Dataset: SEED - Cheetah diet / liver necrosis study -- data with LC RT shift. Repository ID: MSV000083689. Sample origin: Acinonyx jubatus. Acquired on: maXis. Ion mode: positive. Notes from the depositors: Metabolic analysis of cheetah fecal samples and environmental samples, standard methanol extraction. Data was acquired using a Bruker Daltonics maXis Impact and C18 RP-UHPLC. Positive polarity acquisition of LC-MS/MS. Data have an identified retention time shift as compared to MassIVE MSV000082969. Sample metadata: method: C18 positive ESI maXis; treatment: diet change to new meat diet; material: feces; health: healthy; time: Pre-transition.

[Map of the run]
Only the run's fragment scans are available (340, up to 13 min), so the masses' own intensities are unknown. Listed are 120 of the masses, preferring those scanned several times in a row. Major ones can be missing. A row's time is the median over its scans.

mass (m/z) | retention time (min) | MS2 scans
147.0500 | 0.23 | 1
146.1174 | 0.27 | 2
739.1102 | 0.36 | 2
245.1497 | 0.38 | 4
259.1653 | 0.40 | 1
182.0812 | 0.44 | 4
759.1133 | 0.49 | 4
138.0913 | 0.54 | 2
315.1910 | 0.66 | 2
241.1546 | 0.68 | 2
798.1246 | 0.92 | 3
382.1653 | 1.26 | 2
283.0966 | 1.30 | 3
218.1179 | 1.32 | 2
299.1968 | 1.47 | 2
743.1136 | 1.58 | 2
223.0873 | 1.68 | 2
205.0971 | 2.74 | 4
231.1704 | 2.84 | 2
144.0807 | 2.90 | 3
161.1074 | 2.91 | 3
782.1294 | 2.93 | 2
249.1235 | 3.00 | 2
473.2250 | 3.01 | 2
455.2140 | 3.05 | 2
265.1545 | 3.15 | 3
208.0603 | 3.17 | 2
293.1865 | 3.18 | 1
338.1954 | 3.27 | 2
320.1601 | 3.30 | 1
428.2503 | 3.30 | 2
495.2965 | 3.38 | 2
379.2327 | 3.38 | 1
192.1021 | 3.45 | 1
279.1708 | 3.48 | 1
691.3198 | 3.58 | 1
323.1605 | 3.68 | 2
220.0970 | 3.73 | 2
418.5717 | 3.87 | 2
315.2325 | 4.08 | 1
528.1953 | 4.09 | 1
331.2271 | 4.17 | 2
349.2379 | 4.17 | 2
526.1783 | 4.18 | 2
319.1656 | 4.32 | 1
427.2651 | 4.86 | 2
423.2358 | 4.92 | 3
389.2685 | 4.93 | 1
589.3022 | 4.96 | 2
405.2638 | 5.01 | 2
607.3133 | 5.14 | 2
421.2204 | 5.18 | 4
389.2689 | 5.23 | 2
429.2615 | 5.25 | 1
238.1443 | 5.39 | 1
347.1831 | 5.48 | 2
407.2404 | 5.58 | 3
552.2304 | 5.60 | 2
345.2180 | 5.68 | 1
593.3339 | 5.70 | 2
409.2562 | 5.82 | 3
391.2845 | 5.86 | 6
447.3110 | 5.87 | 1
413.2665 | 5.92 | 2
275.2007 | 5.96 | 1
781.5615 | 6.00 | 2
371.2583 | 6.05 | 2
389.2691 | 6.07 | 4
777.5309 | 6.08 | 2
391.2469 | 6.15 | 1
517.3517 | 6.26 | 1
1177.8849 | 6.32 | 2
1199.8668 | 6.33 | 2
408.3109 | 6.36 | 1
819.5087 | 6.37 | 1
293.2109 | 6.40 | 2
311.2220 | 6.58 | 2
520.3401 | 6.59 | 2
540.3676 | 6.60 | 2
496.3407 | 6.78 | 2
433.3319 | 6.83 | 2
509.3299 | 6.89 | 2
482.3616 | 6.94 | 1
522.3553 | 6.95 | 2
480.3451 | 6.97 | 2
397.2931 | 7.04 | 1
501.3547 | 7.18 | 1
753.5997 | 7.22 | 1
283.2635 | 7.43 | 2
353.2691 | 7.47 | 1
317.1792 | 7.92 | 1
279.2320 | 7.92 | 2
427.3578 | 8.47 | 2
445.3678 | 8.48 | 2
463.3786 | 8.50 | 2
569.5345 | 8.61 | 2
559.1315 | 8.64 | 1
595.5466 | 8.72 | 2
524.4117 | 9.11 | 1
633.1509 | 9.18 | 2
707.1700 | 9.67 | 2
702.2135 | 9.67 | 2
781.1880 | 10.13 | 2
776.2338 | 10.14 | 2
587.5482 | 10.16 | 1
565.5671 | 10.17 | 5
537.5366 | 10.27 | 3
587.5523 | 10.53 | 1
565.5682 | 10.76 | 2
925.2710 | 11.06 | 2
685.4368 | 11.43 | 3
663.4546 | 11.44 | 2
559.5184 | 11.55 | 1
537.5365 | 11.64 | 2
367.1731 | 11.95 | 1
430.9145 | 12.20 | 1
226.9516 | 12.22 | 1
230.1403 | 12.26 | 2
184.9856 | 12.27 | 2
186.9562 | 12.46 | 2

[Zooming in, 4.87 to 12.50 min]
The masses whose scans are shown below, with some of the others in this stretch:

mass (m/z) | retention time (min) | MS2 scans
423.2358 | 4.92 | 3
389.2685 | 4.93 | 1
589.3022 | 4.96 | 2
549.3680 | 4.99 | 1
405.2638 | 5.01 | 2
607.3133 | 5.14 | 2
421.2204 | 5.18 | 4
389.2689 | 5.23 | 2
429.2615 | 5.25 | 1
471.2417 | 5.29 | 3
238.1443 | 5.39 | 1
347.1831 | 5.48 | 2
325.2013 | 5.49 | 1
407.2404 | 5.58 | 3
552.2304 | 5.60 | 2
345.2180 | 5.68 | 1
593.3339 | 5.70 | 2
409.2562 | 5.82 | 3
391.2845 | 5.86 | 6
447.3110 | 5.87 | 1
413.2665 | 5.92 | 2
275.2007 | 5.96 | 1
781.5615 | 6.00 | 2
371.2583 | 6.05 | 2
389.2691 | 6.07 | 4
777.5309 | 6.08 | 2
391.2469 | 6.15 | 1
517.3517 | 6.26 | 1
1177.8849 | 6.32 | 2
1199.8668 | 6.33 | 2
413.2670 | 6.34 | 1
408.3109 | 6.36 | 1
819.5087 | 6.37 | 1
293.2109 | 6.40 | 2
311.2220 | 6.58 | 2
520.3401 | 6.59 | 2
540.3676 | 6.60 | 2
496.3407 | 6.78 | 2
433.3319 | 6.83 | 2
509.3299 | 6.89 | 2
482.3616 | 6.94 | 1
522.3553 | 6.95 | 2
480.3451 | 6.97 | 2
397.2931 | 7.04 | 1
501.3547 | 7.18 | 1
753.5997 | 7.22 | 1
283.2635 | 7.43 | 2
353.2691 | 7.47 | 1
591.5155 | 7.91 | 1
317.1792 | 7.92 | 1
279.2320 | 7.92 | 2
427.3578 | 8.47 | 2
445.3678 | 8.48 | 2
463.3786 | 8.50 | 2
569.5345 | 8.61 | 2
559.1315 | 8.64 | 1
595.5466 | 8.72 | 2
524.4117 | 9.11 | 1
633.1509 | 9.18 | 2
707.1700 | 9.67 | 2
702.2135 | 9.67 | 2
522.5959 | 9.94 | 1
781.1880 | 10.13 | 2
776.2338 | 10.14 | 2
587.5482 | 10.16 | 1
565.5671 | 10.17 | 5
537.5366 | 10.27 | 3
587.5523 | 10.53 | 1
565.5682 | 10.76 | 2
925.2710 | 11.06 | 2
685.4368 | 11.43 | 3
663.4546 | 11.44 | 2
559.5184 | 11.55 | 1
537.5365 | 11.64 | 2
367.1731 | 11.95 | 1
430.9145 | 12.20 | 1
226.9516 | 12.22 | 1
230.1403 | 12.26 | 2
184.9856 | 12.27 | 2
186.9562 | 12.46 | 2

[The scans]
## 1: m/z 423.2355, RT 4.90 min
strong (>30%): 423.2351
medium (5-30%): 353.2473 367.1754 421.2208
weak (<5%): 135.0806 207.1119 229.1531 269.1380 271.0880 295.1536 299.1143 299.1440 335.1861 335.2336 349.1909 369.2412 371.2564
Ion formula probably C21H36NaO7+. The call may need more than this one scan.

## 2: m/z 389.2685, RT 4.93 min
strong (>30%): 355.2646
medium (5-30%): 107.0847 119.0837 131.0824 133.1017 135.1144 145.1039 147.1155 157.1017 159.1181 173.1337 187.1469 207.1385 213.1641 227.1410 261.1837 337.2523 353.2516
Composition C24H37O4+; not identified further. This scan alone may not settle the call.

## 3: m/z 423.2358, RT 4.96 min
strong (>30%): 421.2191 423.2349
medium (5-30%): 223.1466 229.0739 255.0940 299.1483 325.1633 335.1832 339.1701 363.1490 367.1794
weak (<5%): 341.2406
Ion formula probably C21H36NaO7+.

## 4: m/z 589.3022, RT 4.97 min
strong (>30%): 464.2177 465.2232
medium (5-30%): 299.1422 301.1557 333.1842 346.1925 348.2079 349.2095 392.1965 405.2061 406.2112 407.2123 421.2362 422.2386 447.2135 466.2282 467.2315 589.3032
Likely formula C33H40N4O6 ([M+H]+, ion C33H41N4O6+). Likely class: Tetrapyrroles and derivatives.
Peak assignments:
299.1422 C22H19O+
333.1842 C23H25O2+
392.1965 C23H26N3O3+
405.2061 C26H29O4+
406.2112 C24H28N3O3+
421.2362 C27H33O4+
464.2177 C26H30N3O5+
589.3032 C33H41N4O6+ (precursor)
Ranked candidates for C33H40N4O6 [M+H]+:
13% CC=C1C(=CC2=NC(=Cc3[nH]c(CC4NC(=O)C(CC)=C4C)c(C)c3CCC(=O)O)C(CCC(=O)O)=C2C)NC(=O)C1C (in silico)
87% other

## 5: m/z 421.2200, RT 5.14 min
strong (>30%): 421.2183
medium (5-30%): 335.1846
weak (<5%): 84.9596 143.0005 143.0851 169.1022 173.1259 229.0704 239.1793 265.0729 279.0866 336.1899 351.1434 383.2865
Ion formula probably C21H34NaO7+. This scan alone may not settle the call.
Peak assignments:
143.0851 C11H11+
229.0704 C10H13O6+
239.1793 C18H23+
335.1846 C19H27O5+
421.2183 C21H34NaO7+ (precursor)

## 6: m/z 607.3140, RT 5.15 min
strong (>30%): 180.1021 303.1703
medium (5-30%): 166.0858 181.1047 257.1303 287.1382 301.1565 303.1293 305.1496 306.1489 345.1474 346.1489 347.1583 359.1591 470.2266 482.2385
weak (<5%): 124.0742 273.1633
Ion formula probably C33H43N4O7+. Likely class: Tetrapyrroles and derivatives.
Peak assignments:
166.0858 C9H12NO2+
180.1021 C10H14NO2+
273.1633 C21H21+
287.1382 C16H19N2O3+
301.1565 C20H19N3+•
303.1293 C11H19N4O6+
303.1703 C17H23N2O3+
305.1496 C16H21N2O4+
306.1489 C20H20NO2+
345.1474 C23H21O3+
346.1489 C13H22N4O7+•
359.1591 C19H23N2O5+
470.2266 C25H32N3O6+

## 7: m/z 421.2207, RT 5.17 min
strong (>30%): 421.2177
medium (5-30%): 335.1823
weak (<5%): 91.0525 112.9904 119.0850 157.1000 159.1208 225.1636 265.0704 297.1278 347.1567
Ion formula probably C21H34NaO7+. This scan alone may not settle the call.

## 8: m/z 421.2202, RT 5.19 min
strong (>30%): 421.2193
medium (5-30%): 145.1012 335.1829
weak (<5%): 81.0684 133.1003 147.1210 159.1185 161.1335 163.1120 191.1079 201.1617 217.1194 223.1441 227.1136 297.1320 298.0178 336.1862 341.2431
Ion formula probably C21H34NaO7+.
Peak assignments:
133.1003 C10H13+
145.1012 C11H13+
163.1120 C11H15O+
217.1194 C12H18NaO2+
297.1320 C15H21O6+
335.1829 C17H28NaO5+ (loss of C4H6O2)
421.2193 C21H34NaO7+ (precursor)

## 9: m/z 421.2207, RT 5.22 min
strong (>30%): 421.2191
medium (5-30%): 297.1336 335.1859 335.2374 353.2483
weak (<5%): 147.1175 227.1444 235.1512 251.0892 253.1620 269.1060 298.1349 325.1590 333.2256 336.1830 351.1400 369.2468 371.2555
Ion formula probably C21H34NaO7+. This scan alone may not settle the call.

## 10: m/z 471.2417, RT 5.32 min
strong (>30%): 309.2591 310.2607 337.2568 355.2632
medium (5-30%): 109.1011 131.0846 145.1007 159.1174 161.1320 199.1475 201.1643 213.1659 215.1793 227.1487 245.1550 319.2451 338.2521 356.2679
Likely formula C24H38O7S ([M+H]+, ion C24H39O7S+).

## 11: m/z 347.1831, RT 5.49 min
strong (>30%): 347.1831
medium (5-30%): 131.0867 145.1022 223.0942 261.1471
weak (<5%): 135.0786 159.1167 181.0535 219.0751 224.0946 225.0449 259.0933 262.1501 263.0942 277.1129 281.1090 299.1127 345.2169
Small ions: 159.1167 C12H15+.

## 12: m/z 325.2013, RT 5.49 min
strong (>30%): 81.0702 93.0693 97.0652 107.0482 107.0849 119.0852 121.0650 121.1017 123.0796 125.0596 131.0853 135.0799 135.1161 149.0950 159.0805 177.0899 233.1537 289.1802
Ion formula probably C18H29O5+. The call may need more than this one scan.
Peak assignments:
81.0702 C6H9+
93.0693 C7H9+
97.0652 C6H9O+
107.0482 C7H7O+
107.0849 C8H11+
119.0852 C9H11+
121.0650 C8H9O+
121.1017 C9H13+
123.0796 C8H11O+
125.0596 C7H9O2+
131.0853 C10H11+
135.0799 C9H11O+
135.1161 C10H15+
149.0950 C10H13O+
159.0805 C11H11O+
233.1537 C15H21O2+ (loss of C3H8O3)
289.1802 C18H25O3+ (loss of 2 H2O)

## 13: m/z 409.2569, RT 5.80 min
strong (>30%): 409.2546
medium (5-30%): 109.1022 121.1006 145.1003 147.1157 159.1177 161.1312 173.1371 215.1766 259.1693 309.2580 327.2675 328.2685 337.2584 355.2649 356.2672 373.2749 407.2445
Small ions: 121.1006 C9H13+.

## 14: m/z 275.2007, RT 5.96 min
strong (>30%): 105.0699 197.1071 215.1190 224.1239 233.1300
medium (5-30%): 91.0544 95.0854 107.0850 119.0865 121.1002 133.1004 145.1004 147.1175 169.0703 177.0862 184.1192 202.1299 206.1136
Ion formula probably C18H27O2+. Possibly formed in the source. Much of the strong signal is not assigned to this ion.

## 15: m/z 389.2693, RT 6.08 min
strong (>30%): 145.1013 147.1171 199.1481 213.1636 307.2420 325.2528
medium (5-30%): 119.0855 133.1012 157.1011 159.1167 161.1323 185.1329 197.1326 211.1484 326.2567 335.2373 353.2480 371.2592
[M+H]+ of C24H36O4; best candidate, uncertain: 3,12-Diketocholanic acid, CC(CCC(=O)O)C1CCC2C3CCC4CC(=O)CCC4(C)C3CC(=O)C12C. Likely class: Steroids and steroid derivatives.
Peak assignments:
119.0855 C9H11+
133.1012 C10H13+
145.1013 C11H13+
147.1171 C11H15+
157.1011 C12H13+
159.1167 C12H15+
161.1323 C12H17+
185.1329 C14H17+
197.1326 C15H17+
199.1481 C15H19+
211.1484 C16H19+
213.1636 C16H21+
307.2420 C23H31+
325.2528 C23H33O+ (loss of CH2O2 + H2O)
335.2373 C24H31O+ (loss of 3 H2O)
353.2480 C24H33O2+ (loss of 2 H2O)
371.2592 C24H35O3+ (loss of H2O)
Ranked candidates for C24H36O4 [M+H]+:
69% 3,12-Diketocholanic acid, CC(CCC(=O)O)C1CCC2C3CCC4CC(=O)CCC4(C)C3CC(=O)C12C
3% 7,12-Dioxo-5beta-cholan-24-oic acid, CC(CCC(=O)O)C1CCC2C3C(=O)CC4CCCCC4(C)C3CC(=O)C12C
28% other

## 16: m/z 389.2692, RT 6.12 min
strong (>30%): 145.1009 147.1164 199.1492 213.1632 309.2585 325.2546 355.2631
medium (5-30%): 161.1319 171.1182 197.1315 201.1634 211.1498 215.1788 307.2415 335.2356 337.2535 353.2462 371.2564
[M+H]+ of C24H36O4; best candidate, uncertain: 3,12-Diketocholanic acid, CC(CCC(=O)O)C1CCC2C3CCC4CC(=O)CCC4(C)C3CC(=O)C12C. Likely class: Steroids and steroid derivatives.
Peak assignments:
145.1009 C11H13+
147.1164 C11H15+
161.1319 C12H17+
197.1315 C15H17+
201.1634 C15H21+
213.1632 C16H21+
215.1788 C16H23+
307.2415 C23H31+
309.2585 C23H33+ (loss of CH4O4)
335.2356 C24H31O+ (loss of 3 H2O)
353.2462 C24H33O2+ (loss of 2 H2O)
371.2564 C24H35O3+ (loss of H2O)
Ranked candidates for C24H36O4 [M+H]+:
67% 3,12-Diketocholanic acid, CC(CCC(=O)O)C1CCC2C3CCC4CC(=O)CCC4(C)C3CC(=O)C12C
3% 7,12-Dioxo-5beta-cholan-24-oic acid, CC(CCC(=O)O)C1CCC2C3C(=O)CC4CCCCC4(C)C3CC(=O)C12C
30% other

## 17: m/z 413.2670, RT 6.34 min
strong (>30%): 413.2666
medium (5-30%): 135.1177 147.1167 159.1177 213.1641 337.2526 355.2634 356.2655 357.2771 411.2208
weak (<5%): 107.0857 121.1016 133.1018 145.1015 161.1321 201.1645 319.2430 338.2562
Likely formula C24H38O4 ([M+Na]+, ion C24H38NaO4+). Likely class: Steroids and steroid derivatives.
Peak assignments:
107.0857 C8H11+
121.1016 C9H13+
133.1018 C10H13+
135.1177 C10H15+
145.1015 C11H13+
147.1167 C11H15+
161.1321 C12H17+
201.1645 C15H21+
213.1641 C16H21+
319.2430 C24H31+
337.2526 C24H33O+
355.2634 C24H35O2+
413.2666 C24H38NaO4+ (precursor)

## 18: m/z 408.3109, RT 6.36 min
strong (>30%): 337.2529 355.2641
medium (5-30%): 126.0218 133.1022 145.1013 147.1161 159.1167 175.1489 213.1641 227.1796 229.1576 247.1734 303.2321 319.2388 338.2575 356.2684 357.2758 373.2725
Elutes with scan 17, and the two masses fit one molecule, C24H38O4, as [M+Na]+ there and [M+NH4]+ here. Tentatively 7alpha-hydroxy-3-oxo-5beta-cholan-24-oate, CC(CCC(=O)O)C1CCC2C3C(O)CC4CC(=O)CCC4(C)C3CCC12C or a related isomer (C24H38O4, [M+NH4]+). Likely class: Steroids and steroid derivatives.
Peak assignments:
145.1013 C11H13+
147.1161 C11H15+
159.1167 C12H15+
175.1489 C13H19+
213.1641 C16H21+
303.2321 C20H31O2+
337.2529 C24H33O+
355.2641 C24H35O2+ (loss of 2 H2O + NH3)
373.2725 C24H37O3+ (loss of H2O + NH3)
Ranked candidates for C24H38O4 [M+NH4]+:
40% 7alpha-hydroxy-3-oxo-5beta-cholan-24-oate, CC(CCC(=O)O)C1CCC2C3C(O)CC4CC(=O)CCC4(C)C3CCC12C
24% 12alpha-hydroxy-3-oxo-5beta-cholan-24-oate, CC(CCC(=O)O)C1CCC2C3CCC4CC(=O)CCC4(C)C3CC(O)C12C
6% 3beta-Hydroxy-11-oxo-5beta-cholan-24-oic Acid, CC(CCC(=O)O)C1CCC2C3CCC4CC(O)CCC4(C)C3C(=O)CC12C
5% CC(CCC(=O)O)C1CCC2C3CC(=O)C4CC(O)CCC4(C)C3CCC12C
25% other

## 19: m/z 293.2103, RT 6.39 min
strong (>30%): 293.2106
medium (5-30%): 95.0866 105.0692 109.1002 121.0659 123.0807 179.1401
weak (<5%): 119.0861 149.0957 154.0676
Ion formula probably C18H29O3+. This scan alone may not settle the call.

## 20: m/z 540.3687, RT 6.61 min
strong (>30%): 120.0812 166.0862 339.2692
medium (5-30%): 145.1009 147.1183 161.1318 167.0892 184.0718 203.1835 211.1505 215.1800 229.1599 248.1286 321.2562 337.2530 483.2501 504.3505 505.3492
[M+H]+ of C33H49NO5; best candidate, uncertain: Phe-DCA, CC(CCC(=O)NC(Cc1ccccc1)C(=O)O)C1CCC2C3CCC4CC(O)CCC4(C)C3CC(O)C12C. Likely class: Steroids and steroid derivatives.
Peak assignments:
120.0812 C8H10N+
145.1009 C11H13+
161.1318 C12H17+
166.0862 C9H12NO2+
215.1800 C16H23+
248.1286 C14H18NO3+
321.2562 C24H33+
337.2530 C24H33O+
339.2692 C24H35O+
Ranked candidates for C33H49NO5 [M+H]+:
69% Phe-DCA, CC(CCC(=O)NC(Cc1ccccc1)C(=O)O)C1CCC2C3CCC4CC(O)CCC4(C)C3CC(O)C12C
4% Phenylalanine conjugated chenodeoxycholic acid, CC(CCC(=O)NC(Cc1ccccc1)C(=O)O)C1CCC2C3C(O)CC4CC(O)CCC4(C)C3CCC12C
27% other

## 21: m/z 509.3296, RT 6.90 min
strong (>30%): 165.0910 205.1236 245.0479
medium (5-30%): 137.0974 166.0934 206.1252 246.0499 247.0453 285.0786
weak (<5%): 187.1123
Likely formula C29H48O5S ([M+H]+, ion C29H49O5S+).
Peak assignments:
165.0910 C10H13O2+
187.1123 C13H15O+
245.0479 C10H13O5S+
285.0786 C13H17O5S+
Ranked candidates for C29H48O5S [M+H]+:
10% Cc1c(C)c2c(c(C)c1OS(=O)(=O)O)CCC(C)(C=CCC(C)CCCC(C)CCCC(C)C)O2 (in silico)
90% other

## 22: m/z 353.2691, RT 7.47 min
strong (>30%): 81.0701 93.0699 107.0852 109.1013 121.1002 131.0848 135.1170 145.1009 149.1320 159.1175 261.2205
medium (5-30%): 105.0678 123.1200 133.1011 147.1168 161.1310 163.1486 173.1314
A weak lead: MG 18:3, C21H36O4, [M+H]+.
Peak assignments:
81.0701 C6H9+
93.0699 C7H9+
107.0852 C8H11+
109.1013 C8H13+
121.1002 C9H13+
131.0848 C10H11+
133.1011 C10H13+
135.1170 C10H15+
145.1009 C11H13+
147.1168 C11H15+
149.1320 C11H17+
159.1175 C12H15+
163.1486 C12H19+
173.1314 C13H17+
261.2205 C18H29O+ (loss of C3H8O3)

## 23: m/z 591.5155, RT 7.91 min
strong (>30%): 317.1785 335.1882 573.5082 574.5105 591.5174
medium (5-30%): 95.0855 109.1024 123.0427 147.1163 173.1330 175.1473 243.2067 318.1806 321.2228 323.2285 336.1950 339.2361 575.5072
Small ions: 173.1330 C13H17+, 147.1163 C11H15+, 95.0855 C7H11+.

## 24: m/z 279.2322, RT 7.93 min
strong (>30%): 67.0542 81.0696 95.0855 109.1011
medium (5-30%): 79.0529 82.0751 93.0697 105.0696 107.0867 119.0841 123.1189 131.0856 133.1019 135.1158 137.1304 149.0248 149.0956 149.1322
Probably FA 18:3, C18H30O2, as [M+H]+.
Peak assignments:
67.0542 C5H7+
81.0696 C6H9+
93.0697 C7H9+
95.0855 C7H11+
105.0696 C8H9+
109.1011 C8H13+
131.0856 C10H11+
133.1019 C10H13+
135.1158 C10H15+
149.0956 C10H13O+
149.1322 C11H17+

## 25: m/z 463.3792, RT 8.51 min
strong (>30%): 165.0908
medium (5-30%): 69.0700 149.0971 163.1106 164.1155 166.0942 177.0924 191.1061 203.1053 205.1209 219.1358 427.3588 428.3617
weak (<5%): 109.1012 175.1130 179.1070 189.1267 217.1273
Ion formula probably C29H51O4+. Another ion of the same compound would help confirm this.
Peak assignments:
69.0700 C5H9+
109.1012 C8H13+
163.1106 C11H15O+
165.0908 C10H13O2+
179.1070 C11H15O2+
189.1267 C13H17O+
191.1061 C12H15O2+

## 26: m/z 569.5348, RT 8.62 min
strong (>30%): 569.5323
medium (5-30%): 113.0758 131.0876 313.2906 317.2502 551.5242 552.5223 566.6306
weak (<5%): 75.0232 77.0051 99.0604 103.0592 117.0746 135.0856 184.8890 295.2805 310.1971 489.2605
Reads as inorganic or metal-containing ion. This scan alone may not settle the call.

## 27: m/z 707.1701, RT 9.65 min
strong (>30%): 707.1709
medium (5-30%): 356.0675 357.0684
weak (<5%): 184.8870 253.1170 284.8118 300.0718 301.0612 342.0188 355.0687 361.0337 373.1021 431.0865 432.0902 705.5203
Reads as siloxane background ion. This scan alone may not settle the call.

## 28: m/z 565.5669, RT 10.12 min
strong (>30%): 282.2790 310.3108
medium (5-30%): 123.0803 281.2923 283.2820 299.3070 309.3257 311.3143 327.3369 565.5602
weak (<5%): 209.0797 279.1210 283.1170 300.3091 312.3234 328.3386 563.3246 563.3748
Ion formula probably C36H73N2O2+. The call may need more than this one scan.
Peak assignments:
123.0803 C8H11O+
282.2790 C18H36NO+
309.3257 C20H41N2+
310.3108 C20H40NO+
327.3369 C20H43N2O+
565.5602 C36H73N2O2+ (precursor)
Ranked candidates for C36H72N2O2 [M+H]+:
11% N-[2-(hexadecanoylamino)ethyl]octadecanamide, CCCCCCCCCCCCCCCCCC(=O)NCCNC(=O)CCCCCCCCCCCCCCC
5% CCCCCCCCCCCCCCCC(=O)NCCN(CC)C(=O)CCCCCCCCCCCCCCC (in silico)
84% other

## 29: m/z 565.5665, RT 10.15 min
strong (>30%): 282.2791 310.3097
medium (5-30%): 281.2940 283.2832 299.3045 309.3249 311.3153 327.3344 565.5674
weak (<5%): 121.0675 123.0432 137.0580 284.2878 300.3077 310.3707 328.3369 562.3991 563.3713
[M+H]+ of C36H72N2O2; probably N-[2-(hexadecanoylamino)ethyl]octadecanamide, CCCCCCCCCCCCCCCCCC(=O)NCCNC(=O)CCCCCCCCCCCCCCC or a near isomer. Likely class: Fatty Acyls.
Peak assignments:
281.2940 C18H37N2+
282.2791 C18H36NO+
299.3045 C18H39N2O+
310.3097 C20H40NO+
565.5674 C36H73N2O2+ (precursor)

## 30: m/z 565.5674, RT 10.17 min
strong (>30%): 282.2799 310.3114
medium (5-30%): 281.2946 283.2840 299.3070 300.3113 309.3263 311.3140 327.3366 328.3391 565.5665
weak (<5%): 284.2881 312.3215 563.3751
[M+H]+ of C36H72N2O2; probably N-[2-(hexadecanoylamino)ethyl]octadecanamide, CCCCCCCCCCCCCCCCCC(=O)NCCNC(=O)CCCCCCCCCCCCCCC or a near isomer. Likely class: Fatty Acyls.
Peak assignments:
281.2946 C18H37N2+
282.2799 C18H36NO+
309.3263 C20H41N2+
310.3114 C20H40NO+
327.3366 C20H43N2O+
565.5665 C36H73N2O2+ (precursor)

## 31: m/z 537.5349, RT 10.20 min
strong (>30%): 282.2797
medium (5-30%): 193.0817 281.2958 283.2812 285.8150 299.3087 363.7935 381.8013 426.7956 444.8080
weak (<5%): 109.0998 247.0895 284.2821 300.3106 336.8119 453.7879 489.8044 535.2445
Tentatively N-[2-(hexadecanoylamino)ethyl]hexadecanamide, CCCCCCCCCCCCCCCC(=O)NCCNC(=O)CCCCCCCCCCCCCCC or a related isomer (C34H68N2O2, [M+H]+). Likely class: Fatty Acyls.
Peak assignments:
281.2958 C18H37N2+
282.2797 C18H36NO+

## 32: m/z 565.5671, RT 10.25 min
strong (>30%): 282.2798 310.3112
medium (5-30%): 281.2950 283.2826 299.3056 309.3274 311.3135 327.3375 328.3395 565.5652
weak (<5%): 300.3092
[M+H]+ of C36H72N2O2; probably N-[2-(hexadecanoylamino)ethyl]octadecanamide, CCCCCCCCCCCCCCCCCC(=O)NCCNC(=O)CCCCCCCCCCCCCCC or a near isomer. Likely class: Fatty Acyls.
Peak assignments:
281.2950 C18H37N2+
282.2798 C18H36NO+
299.3056 C18H39N2O+
309.3274 C20H41N2+
310.3112 C20H40NO+
327.3375 C20H43N2O+
565.5652 C36H73N2O2+ (precursor)

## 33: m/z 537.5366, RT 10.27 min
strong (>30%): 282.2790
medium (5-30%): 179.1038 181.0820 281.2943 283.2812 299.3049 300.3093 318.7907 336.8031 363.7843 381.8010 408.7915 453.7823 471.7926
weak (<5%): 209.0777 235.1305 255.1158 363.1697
Ion formula probably C34H69N2O2+. This scan alone may not settle the call.
Peak assignments:
281.2943 C18H37N2+
282.2790 C18H36NO+
299.3049 C18H39N2O+
Ranked candidates for C34H68N2O2 [M+H]+:
22% N-[2-(hexadecanoylamino)ethyl]hexadecanamide, CCCCCCCCCCCCCCCC(=O)NCCNC(=O)CCCCCCCCCCCCCCC
78% other

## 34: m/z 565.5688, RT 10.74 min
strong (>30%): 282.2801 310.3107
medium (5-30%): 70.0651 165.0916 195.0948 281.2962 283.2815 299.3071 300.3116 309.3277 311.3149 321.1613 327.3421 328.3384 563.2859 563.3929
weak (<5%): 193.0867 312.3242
Tentatively N-[2-(hexadecanoylamino)ethyl]octadecanamide, CCCCCCCCCCCCCCCCCC(=O)NCCNC(=O)CCCCCCCCCCCCCCC or a related isomer (C36H72N2O2, [M+H]+). This scan alone may not settle the call.
Peak assignments:
70.0651 C4H8N+
165.0916 C10H13O2+
282.2801 C18H36NO+
310.3107 C20H40NO+

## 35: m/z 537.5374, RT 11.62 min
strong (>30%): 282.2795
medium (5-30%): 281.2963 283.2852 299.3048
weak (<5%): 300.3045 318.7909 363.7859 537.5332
Ion formula probably C34H69N2O2+. This scan alone may not settle the call.
Peak assignments:
282.2795 C18H36NO+
299.3048 C18H39N2O+
537.5332 C34H69N2O2+ (precursor)
Ranked candidates for C34H68N2O2 [M+H]+:
28% N-[2-(hexadecanoylamino)ethyl]hexadecanamide, CCCCCCCCCCCCCCCC(=O)NCCNC(=O)CCCCCCCCCCCCCCC
5% 2-hexyl-N-[2-(2-hexyldecanoylamino)ethyl]decanamide, CCCCCCCCC(CCCCCC)C(=O)NCCNC(=O)C(CCCCCC)CCCCCCCC
67% other

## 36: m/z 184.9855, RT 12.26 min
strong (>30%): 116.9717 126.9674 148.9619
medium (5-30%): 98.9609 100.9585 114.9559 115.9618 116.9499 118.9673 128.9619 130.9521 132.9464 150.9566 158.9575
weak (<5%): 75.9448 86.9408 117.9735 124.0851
Reads as inorganic or metal-containing ion.

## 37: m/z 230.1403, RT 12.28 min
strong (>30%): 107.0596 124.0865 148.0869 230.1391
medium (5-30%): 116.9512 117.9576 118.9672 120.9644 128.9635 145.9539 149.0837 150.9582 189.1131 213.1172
Ion formula probably C12H16N5+. This scan alone may not settle the call.
Peak assignments:
107.0596 C6H7N2+
124.0865 C6H10N3+
148.0869 C8H10N3+ (loss of C4H6N2)
189.1131 C10H13N4+ (loss of C2H3N)
230.1391 C12H16N5+ (precursor)

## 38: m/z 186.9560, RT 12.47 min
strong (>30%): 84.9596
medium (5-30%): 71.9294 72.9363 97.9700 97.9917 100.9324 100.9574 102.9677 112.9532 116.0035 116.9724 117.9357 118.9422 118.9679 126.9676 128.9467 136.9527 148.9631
Reads as inorganic or metal-containing ion.

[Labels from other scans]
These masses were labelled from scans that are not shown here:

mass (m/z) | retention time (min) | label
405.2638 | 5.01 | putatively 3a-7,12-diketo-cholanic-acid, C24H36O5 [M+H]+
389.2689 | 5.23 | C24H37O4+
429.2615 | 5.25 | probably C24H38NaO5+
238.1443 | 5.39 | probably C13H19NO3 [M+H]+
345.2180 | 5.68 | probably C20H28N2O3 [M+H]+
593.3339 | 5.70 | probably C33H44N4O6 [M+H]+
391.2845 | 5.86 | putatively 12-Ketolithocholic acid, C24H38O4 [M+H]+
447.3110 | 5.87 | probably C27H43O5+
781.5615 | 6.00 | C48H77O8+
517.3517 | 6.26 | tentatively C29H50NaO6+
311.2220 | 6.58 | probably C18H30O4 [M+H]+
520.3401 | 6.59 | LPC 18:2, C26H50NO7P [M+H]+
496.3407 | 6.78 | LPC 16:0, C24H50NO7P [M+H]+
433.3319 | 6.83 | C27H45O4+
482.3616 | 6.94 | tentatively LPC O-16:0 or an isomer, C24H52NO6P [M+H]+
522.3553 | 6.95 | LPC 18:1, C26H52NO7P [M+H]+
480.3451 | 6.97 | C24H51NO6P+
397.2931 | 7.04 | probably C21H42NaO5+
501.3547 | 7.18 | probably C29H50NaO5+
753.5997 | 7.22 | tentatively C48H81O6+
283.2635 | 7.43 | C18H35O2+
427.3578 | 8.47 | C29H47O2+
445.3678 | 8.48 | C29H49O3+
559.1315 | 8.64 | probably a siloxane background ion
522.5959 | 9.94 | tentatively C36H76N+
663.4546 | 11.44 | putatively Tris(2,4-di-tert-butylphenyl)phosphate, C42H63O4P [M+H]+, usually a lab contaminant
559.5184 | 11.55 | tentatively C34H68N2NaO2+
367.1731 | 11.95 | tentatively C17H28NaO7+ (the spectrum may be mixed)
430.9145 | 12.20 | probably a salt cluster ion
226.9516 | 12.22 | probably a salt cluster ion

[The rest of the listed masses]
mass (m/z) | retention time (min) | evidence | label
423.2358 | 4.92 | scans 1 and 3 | tentatively C21H36NaO7+
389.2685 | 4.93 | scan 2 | probably C24H37O4+
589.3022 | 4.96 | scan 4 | probably C33H40N4O6 [M+H]+
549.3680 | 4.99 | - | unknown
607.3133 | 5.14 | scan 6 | tentatively C33H43N4O7+
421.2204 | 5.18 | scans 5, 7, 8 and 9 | tentatively C21H34NaO7+
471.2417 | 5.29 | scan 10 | probably C24H38O7S [M+H]+
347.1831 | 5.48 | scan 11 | unknown
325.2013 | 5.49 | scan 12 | tentatively C18H29O5+
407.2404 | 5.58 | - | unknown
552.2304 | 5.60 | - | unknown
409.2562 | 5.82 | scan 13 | unknown
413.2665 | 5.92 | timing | probably [M+Na]+ of the molecule that gives 391.2845 (putatively 12-Ketolithocholic acid)
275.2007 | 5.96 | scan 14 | tentatively C18H27O2+ (the spectrum may be mixed)
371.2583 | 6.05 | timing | probably [M+H-H2O]+ of the molecule that gives 389.2691 (tentatively 3,12-Diketocholanic acid)
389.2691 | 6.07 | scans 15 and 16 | tentatively 3,12-Diketocholanic acid, C24H36O4 [M+H]+
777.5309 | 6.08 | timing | probably [2M+H]+ of the molecule that gives 389.2691 (tentatively 3,12-Diketocholanic acid)
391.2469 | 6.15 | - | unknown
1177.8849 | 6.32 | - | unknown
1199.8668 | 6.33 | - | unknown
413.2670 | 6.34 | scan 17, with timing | probably [M+Na]+ of the molecule that gives 408.3109 (tentatively 7alpha-hydroxy-3-oxo-5beta-cholan-24-oate or an isomer)
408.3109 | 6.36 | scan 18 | tentatively 7alpha-hydroxy-3-oxo-5beta-cholan-24-oate or an isomer, C24H38O4 [M+NH4]+
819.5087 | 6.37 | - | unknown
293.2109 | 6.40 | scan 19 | tentatively C18H29O3+
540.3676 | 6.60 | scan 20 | tentatively Phe-DCA, C33H49NO5 [M+H]+
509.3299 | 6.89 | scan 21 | probably C29H48O5S [M+H]+
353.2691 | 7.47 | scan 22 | tentatively MG 18:3, C21H36O4 [M+H]+
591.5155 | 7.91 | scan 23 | unknown
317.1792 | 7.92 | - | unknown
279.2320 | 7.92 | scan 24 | likely FA 18:3, C18H30O2 [M+H]+
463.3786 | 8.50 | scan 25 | tentatively C29H51O4+
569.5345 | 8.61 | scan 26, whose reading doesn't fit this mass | unknown
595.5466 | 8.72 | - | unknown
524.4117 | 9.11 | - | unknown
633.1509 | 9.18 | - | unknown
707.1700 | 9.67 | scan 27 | probably a siloxane background ion
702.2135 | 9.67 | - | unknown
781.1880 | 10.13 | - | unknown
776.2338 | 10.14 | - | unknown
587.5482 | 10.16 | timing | probably [M+Na]+ of the molecule that gives 565.5671 (likely N-[2-(hexadecanoylamino)ethyl]octadecanamide or an isomer), usually a lab contaminant
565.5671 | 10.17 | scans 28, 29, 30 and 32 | likely N-[2-(hexadecanoylamino)ethyl]octadecanamide or an isomer, C36H72N2O2 [M+H]+, usually a lab contaminant
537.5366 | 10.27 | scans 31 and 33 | tentatively N-[2-(hexadecanoylamino)ethyl]hexadecanamide or an isomer, C34H68N2O2 [M+H]+, usually a lab contaminant
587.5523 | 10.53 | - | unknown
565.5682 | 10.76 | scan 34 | tentatively N-[2-(hexadecanoylamino)ethyl]octadecanamide or an isomer, C36H72N2O2 [M+H]+, usually a lab contaminant
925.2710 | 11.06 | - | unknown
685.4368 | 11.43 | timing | probably [M+Na]+ of the molecule that gives 663.4546 (putatively Tris(2,4-di-tert-butylphenyl)phosphate), usually a lab contaminant
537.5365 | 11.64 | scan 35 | tentatively C34H69N2O2+
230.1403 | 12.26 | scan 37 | tentatively C12H16N5+
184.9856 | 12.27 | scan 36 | probably an inorganic or metal-containing ion
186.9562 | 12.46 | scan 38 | probably an inorganic or metal-containing ion

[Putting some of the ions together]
- At 5.86 min, 2 masses probably come from one molecule, putatively 12-Ketolithocholic acid (C24H38O4): 391.2845 [M+H]+ and 413.2665 [M+Na]+.
- At 6.07 min, 3 masses probably come from one molecule, tentatively 3,12-Diketocholanic acid (C24H36O4): 389.2691 [M+H]+, 371.2583 [M+H-H2O]+ and 777.5309 [2M+H]+.
- At 6.36 min, 2 masses probably come from one molecule, tentatively 7alpha-hydroxy-3-oxo-5beta-cholan-24-oate or an isomer (C24H38O4): 408.3109 [M+NH4]+ and 413.2670 [M+Na]+.
- At 10.17 min, 2 masses probably come from one molecule, likely N-[2-(hexadecanoylamino)ethyl]octadecanamide or an isomer (C36H72N2O2), usually a lab contaminant: 565.5671 [M+H]+ and 587.5482 [M+Na]+.
- At 11.44 min, 2 masses probably come from one molecule, putatively Tris(2,4-di-tert-butylphenyl)phosphate (C42H63O4P), usually a lab contaminant: 663.4546 [M+H]+ and 685.4368 [M+Na]+.